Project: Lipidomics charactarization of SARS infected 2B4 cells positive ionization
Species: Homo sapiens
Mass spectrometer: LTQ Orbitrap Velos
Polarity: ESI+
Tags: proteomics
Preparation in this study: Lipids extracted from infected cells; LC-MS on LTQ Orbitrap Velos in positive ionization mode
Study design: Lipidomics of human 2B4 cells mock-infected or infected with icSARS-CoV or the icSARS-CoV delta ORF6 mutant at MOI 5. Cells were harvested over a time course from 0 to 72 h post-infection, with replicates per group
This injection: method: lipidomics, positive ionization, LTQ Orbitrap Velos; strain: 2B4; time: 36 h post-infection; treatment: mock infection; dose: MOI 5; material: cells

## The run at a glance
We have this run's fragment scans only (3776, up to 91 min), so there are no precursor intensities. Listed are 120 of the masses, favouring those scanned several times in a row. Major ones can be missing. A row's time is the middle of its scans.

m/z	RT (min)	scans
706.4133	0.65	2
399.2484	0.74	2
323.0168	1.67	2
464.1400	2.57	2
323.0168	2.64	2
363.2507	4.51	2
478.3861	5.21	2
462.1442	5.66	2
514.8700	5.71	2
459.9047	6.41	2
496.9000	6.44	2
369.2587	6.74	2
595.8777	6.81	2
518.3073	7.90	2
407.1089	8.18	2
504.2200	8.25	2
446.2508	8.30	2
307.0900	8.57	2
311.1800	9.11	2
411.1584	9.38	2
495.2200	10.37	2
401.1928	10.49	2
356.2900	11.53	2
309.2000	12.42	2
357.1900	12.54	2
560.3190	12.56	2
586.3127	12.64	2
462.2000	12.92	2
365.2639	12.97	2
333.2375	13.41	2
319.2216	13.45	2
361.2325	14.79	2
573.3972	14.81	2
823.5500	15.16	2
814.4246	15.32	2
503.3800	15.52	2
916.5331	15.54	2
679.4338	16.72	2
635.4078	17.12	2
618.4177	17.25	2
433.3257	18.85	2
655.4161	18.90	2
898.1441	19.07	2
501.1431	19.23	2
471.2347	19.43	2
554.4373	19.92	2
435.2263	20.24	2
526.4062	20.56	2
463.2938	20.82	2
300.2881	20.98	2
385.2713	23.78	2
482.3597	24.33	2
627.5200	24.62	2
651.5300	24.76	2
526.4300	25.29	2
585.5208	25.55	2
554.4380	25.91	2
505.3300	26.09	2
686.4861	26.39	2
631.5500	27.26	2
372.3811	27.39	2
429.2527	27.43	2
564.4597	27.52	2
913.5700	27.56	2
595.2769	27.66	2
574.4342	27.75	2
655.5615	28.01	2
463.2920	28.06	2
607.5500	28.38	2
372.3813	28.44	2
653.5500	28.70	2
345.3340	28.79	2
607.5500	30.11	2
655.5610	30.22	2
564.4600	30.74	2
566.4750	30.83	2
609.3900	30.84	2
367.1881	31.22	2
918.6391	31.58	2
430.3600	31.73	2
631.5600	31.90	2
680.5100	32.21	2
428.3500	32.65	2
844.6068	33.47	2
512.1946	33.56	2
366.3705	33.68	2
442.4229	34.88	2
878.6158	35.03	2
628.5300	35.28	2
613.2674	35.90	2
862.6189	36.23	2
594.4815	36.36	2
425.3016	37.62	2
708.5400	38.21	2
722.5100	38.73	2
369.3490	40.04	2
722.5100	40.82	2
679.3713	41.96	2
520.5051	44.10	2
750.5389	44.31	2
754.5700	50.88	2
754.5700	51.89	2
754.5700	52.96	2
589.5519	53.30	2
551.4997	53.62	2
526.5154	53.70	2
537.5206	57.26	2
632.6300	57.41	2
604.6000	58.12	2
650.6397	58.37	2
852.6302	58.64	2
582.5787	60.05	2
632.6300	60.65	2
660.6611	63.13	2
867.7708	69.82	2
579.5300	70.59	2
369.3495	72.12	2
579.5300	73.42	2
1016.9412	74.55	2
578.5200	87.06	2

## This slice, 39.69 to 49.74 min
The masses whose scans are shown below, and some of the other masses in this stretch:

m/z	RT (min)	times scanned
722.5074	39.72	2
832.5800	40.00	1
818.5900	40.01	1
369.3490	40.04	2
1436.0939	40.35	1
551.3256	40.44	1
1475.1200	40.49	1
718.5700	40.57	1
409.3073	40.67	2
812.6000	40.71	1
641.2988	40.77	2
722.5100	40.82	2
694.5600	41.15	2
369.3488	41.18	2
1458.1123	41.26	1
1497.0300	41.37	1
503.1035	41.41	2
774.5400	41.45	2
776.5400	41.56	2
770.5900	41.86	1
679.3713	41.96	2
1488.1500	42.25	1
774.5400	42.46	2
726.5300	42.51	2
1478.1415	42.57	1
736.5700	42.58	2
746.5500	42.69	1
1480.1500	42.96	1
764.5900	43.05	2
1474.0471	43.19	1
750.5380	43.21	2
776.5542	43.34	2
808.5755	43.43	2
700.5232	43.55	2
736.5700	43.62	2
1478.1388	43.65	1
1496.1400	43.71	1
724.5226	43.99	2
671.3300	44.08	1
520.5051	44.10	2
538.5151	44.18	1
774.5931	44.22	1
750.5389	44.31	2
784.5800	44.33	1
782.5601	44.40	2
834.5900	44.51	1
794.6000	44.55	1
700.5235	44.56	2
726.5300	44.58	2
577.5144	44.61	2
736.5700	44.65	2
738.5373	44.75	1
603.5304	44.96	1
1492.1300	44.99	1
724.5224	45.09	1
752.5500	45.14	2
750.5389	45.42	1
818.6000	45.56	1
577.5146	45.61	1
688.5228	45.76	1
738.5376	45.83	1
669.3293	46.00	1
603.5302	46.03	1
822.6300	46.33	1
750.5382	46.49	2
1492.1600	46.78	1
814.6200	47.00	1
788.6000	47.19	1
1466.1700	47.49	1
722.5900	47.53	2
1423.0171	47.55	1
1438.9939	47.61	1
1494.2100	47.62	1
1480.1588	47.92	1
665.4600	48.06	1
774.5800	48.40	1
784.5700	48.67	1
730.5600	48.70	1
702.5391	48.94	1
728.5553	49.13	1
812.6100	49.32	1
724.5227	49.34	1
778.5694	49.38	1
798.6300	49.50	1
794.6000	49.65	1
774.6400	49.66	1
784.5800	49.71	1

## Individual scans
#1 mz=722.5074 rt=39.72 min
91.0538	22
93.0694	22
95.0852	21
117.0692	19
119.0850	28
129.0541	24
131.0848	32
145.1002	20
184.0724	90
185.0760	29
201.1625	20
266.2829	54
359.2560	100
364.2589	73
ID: Ion formula C41H73NO7P+; adduct and structure open. (p = 1.00). Class: Glycerophospholipids.
Annotated peaks: 91.0538: C7H7+; 93.0694: C7H9+; 95.0852: C7H11+; 117.0692: C9H9+; 119.0850: C9H11+; 129.0541: C6H9O3+; 131.0848: C10H11+; 145.1002: C11H13+; 184.0724: C5H15NO4P+; 201.1625: C15H21+; 266.2829: C18H36N+; 359.2560: C23H35O3+; 364.2589: C18H39NO4P+

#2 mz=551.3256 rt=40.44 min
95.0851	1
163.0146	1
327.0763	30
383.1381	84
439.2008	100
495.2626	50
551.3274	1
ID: Tentatively bis(2,4-ditert-butylphenyl) phenyl phosphate, CC(C)(C)c1ccc(OP(=O)(Oc2ccccc2)Oc2ccc(C(C)(C)C)cc2C(C)(C)C)c(C(C)(C)C)c1 or a related isomer (C34H47O4P, [M+H]+). (p = 0.52). Class: Organic phosphoric acids and derivatives.
Chance of each structure for C34H47O4P [M+H]+: bis(2,4-ditert-butylphenyl) phenyl phosphate, CC(C)(C)c1ccc(OP(=O)(Oc2ccccc2)Oc2ccc(C(C)(C)C)cc2C(C)(C)C)c(C(C)(C)C)c1 (0.34); not listed (0.66)
Annotated peaks: 327.0763: C18H16O4P+; 383.1381: C22H24O4P+; 439.2008: C26H32O4P+; 495.2626: C30H40O4P+; 551.3274: C34H48O4P+ (precursor)

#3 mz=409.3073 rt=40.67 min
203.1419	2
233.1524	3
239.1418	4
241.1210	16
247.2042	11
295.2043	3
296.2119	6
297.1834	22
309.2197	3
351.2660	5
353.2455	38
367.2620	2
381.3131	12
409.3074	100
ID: C28H41O2+; most likely C28H40O2 as [M+H]+. No structure assigned. (p = 0.78).
Chance of each structure for C28H40O2 [M+H]+: CC(C)(C)C1=CC(=C2C=C(C(C)(C)C)C(=O)C(C(C)(C)C)=C2)C=C(C(C)(C)C)C1=O (0.32); CCCCC1=CC(=C2C=C(CCCC)C(=O)C(CCCC)=C2)C=C(CCCC)C1=O (0.07); CCC(C)C1=CC(=C2C=C(C(C)CC)C(=O)C(C(C)CC)=C2)C=C(C(C)CC)C1=O (0.06); CC(C)(C)C1=CC(=C2C=C(C(C)(C)C)C(=O)C(C(C)(C)C)=C2)C(=O)C(C(C)(C)C)=C1 (0.03); not listed (0.52)
Annotated peaks: 203.1419: C14H19O+; 233.1524: C15H21O2+; 239.1418: C17H19O+; 241.1210: C16H17O2+; 247.2042: C17H27O+; 295.2043: C21H27O+; 296.2119: C21H28O+•; 297.1834: C20H25O2+; 309.2197: C22H29O+; 351.2660: C25H35O+; 353.2455: C24H33O2+; 367.2620: C25H35O2+; 381.3131: C27H41O+; 409.3074: C28H41O2+ (precursor)

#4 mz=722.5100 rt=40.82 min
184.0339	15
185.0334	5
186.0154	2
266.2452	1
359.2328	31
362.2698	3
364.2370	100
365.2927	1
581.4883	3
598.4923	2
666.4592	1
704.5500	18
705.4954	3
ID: Ion formula C41H73NO7P+; adduct and structure open. (p = 0.98). Class: Glycerophospholipids. This scan alone may not settle the call.
Annotated peaks: 359.2328: C19H36O4P+

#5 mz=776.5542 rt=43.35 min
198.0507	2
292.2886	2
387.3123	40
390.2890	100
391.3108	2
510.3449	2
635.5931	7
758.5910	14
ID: Ion formula C45H79NO7P+; adduct and structure open. (p = 0.98). Class: Glycerophospholipids. This scan alone may not settle the call.
Annotated peaks: 387.3123: C25H41NO2+•

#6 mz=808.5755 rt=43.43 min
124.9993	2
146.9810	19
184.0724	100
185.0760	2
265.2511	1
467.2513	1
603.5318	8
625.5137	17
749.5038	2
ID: Tentative composition C44H84NNaO8P+. This scan alone may not settle the call. (p = 0.56).
Annotated peaks: 146.9810: C2H5NaO4P+; 603.5318: C39H71O4+

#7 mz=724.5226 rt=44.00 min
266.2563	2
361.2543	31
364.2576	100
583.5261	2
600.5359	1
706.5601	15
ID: Ion formula C41H75NO7P+; adduct and structure open. (p = 0.98). Class: Glycerophospholipids. This scan alone may not settle the call.
Annotated peaks: 364.2576: C22H36O4+•

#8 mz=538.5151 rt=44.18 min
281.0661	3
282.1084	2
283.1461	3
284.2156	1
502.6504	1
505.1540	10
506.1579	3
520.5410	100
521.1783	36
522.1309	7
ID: Tentative composition C34H68NO3+. This scan alone may not settle the call. Much of the strong signal is not assigned to this ion.

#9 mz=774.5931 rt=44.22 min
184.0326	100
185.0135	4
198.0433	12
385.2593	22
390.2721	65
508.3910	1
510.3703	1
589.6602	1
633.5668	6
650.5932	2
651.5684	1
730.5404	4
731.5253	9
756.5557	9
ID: Tentative composition C43H85NO8P+. This scan alone may not settle the call.

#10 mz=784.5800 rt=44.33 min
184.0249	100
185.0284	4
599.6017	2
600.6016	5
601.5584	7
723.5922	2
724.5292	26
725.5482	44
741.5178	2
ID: Tentative composition C44H83NO8P+. This scan alone may not settle the call.

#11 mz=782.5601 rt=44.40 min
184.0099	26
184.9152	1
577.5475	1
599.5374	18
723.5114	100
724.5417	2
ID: Tentatively the lipid PC 34:1 (C42H82NO8P, [M+Na]+). This scan alone may not settle the call. (p = 0.51).
Annotated peaks: 599.5374: C40H71O3+

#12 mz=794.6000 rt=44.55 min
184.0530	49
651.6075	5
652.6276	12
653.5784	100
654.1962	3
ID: Tentative composition C46H85NO7P+. This scan alone may not settle the call.

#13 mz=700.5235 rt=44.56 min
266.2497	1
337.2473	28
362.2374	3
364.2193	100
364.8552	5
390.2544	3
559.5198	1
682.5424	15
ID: Tentative composition C39H75NO7P+. This scan alone may not settle the call.

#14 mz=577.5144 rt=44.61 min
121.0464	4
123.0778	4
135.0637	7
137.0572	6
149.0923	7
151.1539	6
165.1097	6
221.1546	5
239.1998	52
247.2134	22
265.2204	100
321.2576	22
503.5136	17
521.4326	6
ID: Ion formula C37H69O4+; adduct and structure open. This scan alone may not settle the call.

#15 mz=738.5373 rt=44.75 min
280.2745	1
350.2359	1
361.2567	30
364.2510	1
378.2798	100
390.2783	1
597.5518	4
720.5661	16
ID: Tentative composition C42H77NO7P+. This scan alone may not settle the call.

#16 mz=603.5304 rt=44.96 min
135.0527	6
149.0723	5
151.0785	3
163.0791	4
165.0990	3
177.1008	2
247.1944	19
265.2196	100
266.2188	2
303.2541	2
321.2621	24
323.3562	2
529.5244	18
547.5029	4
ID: Ion formula C39H71O4+; adduct and structure open. This scan alone may not settle the call. Much of the strong signal is not assigned to this ion.

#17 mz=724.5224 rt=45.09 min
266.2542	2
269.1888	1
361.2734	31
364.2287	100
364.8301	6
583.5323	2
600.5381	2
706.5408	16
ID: Tentative composition C41H75NO7P+. (p = 0.78) Class: Glycerophospholipids.

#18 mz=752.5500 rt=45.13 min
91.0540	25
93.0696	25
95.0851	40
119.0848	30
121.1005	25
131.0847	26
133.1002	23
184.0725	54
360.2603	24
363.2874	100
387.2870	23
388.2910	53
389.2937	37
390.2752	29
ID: Small ions: 133.1002 C10H13+, 131.0847 C10H11+, 121.1005 C9H13+, 119.0848 C9H11+, 95.0851 C7H11+, 93.0696 C7H9+, 91.0540 C7H7+. Commonly read as 91.0540 (benzyl or tropylium), though other structures fit.

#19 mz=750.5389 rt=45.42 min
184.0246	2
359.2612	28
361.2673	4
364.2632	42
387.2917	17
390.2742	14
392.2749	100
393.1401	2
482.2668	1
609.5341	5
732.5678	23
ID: C43H77NO7P+; most likely C43H76NO7P as [M+H]+. No structure assigned.

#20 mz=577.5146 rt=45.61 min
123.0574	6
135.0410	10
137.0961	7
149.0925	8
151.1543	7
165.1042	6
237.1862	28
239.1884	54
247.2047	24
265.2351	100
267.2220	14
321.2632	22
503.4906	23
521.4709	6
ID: Tentative composition C37H69O4+. This scan alone may not settle the call.

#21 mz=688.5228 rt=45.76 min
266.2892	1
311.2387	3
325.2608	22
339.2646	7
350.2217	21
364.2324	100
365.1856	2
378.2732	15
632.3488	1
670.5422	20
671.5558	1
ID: Ion formula C38H75NO7P+; adduct and structure open. This scan alone may not settle the call.

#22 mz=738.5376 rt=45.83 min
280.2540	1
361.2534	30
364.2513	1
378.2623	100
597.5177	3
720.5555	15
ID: Tentative composition C42H77NO7P+. (p = 0.86). Class: Glycerophospholipids. This scan alone may not settle the call.
Annotated peaks: 378.2623: C22H36NO4+

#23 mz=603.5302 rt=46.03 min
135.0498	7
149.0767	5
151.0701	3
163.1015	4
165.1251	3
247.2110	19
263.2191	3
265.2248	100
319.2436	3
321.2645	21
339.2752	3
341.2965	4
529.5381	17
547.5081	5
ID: Ion formula C39H71O4+; adduct and structure open. This scan alone may not settle the call.

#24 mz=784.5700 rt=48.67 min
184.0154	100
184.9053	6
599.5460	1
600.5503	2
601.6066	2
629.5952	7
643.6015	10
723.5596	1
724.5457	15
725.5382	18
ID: Tentatively the lipid PC 36:4 (C44H80NO8P, [M+H]+). The selected precursor is its M+2 isotope peak. (p = 0.52)

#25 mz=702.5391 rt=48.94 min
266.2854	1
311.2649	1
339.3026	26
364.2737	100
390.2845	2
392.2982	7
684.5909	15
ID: Tentative composition C39H77NO7P+. (p = 0.73). Class: Glycerophospholipids.
Annotated peaks: 339.3026: C25H39+

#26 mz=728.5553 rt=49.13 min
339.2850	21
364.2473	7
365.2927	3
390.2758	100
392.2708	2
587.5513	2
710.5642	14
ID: Probably PE O-36:3, C41H78NO7P, as [M+H]+. This scan alone may not settle the call. (p = 0.80).
Annotated peaks: 364.2473: C21H34NO4+

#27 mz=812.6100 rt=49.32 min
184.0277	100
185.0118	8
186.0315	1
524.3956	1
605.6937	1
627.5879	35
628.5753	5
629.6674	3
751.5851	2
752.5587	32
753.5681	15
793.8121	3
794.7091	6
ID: Tentatively the lipid PC 36:0 (C44H88NO8P, [M+Na]+). (p = 0.55).
Annotated peaks: 627.5879: C39H79O5+

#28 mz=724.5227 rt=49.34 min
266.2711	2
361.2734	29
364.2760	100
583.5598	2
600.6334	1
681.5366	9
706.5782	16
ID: Tentative composition C41H75NO7P+.

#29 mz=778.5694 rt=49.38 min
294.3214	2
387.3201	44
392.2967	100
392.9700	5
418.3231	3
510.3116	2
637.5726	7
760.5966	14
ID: Tentative composition C45H81NO7P+.

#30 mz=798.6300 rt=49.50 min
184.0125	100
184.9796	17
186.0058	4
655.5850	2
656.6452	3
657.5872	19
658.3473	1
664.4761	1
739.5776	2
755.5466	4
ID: Tentative composition C46H89NO7P+. This scan alone may not settle the call. (p = 0.70)

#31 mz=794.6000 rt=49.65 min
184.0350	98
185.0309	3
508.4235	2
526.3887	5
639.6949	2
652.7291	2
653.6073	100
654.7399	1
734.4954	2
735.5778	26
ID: C46H85NO7P+; most likely C46H84NO7P as [M+H]+. No structure assigned.

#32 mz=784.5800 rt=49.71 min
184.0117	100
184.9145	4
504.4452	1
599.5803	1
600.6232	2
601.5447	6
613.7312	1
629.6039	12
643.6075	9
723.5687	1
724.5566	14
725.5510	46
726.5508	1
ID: Tentative composition C44H83NO8P+. (p = 0.70) Class: Glycerophospholipids. This scan alone may not settle the call.

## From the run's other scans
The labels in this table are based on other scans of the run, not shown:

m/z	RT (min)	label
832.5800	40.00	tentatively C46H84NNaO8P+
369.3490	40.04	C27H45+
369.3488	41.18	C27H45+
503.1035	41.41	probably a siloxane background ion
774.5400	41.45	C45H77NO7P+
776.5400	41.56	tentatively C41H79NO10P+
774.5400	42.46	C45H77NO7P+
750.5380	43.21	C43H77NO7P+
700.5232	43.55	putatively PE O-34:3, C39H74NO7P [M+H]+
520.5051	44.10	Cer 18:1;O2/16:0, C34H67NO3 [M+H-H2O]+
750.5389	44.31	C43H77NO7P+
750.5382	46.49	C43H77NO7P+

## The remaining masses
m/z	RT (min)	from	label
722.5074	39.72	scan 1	C41H73NO7P+
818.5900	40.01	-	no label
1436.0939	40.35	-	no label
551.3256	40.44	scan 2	tentatively bis(2,4-ditert-butylphenyl) phenyl phosphate or an isomer, C34H47O4P [M+H]+, usually a lab contaminant
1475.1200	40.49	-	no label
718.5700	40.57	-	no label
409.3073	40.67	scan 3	probably C28H40O2 [M+H]+
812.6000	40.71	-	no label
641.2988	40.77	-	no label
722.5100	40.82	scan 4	probably C41H73NO7P+
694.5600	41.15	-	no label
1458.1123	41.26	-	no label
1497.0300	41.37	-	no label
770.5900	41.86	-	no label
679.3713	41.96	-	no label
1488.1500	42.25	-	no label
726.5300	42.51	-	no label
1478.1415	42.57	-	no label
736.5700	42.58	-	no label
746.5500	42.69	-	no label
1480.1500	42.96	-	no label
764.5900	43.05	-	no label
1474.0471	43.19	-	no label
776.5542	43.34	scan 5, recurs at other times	probably C45H79NO7P+ (perhaps background, or a peak's tail)
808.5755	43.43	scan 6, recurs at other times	tentatively C44H84NNaO8P+ (perhaps background, or a peak's tail)
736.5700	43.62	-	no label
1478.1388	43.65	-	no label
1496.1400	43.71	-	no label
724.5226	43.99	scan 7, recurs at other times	probably C41H75NO7P+ (perhaps background, or a peak's tail)
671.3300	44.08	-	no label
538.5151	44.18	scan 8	tentatively C34H68NO3+ (the spectrum may be mixed)
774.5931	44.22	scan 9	tentatively C43H85NO8P+
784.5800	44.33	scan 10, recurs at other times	tentatively C44H83NO8P+ (perhaps background, or a peak's tail)
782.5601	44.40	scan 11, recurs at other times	tentatively PC 34:1, C42H82NO8P [M+Na]+ (perhaps background, or a peak's tail)
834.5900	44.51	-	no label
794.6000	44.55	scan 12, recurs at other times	tentatively C46H85NO7P+ (perhaps background, or a peak's tail)
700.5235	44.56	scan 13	tentatively C39H75NO7P+
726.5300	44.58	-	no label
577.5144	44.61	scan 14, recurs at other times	probably C37H69O4+ (perhaps background, or a peak's tail)
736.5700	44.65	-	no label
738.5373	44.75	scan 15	tentatively C42H77NO7P+
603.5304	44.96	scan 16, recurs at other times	probably C39H71O4+ (the spectrum may be mixed) (perhaps background, or a peak's tail)
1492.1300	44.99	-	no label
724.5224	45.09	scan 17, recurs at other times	tentatively C41H75NO7P+ (perhaps background, or a peak's tail)
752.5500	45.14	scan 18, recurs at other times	no label (perhaps background, or a peak's tail)
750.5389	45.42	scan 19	probably C43H76NO7P [M+H]+
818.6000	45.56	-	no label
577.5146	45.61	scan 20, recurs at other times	tentatively C37H69O4+ (perhaps background, or a peak's tail)
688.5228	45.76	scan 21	probably C38H75NO7P+
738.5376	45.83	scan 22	tentatively C42H77NO7P+
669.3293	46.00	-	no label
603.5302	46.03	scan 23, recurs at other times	probably C39H71O4+ (perhaps background, or a peak's tail)
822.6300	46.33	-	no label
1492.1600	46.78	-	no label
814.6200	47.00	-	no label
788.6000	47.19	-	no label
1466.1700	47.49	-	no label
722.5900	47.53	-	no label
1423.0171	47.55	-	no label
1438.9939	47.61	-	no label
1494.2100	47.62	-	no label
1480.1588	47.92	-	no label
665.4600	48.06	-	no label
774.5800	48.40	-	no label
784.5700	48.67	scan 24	perhaps an isotope peak of C44H81NO8P+
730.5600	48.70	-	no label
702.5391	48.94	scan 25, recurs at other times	tentatively C39H77NO7P+ (perhaps background, or a peak's tail)
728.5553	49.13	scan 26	likely PE O-36:3, C41H78NO7P [M+H]+
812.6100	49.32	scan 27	tentatively PC 36:0, C44H88NO8P [M+Na]+
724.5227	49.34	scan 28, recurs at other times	tentatively C41H75NO7P+ (perhaps background, or a peak's tail)
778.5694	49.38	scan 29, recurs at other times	tentatively C45H81NO7P+ (perhaps background, or a peak's tail)
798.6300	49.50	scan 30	tentatively C46H89NO7P+
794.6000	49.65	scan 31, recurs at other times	probably C46H84NO7P [M+H]+ (perhaps background, or a peak's tail)
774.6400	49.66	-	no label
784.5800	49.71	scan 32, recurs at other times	tentatively C44H83NO8P+ (perhaps background, or a peak's tail)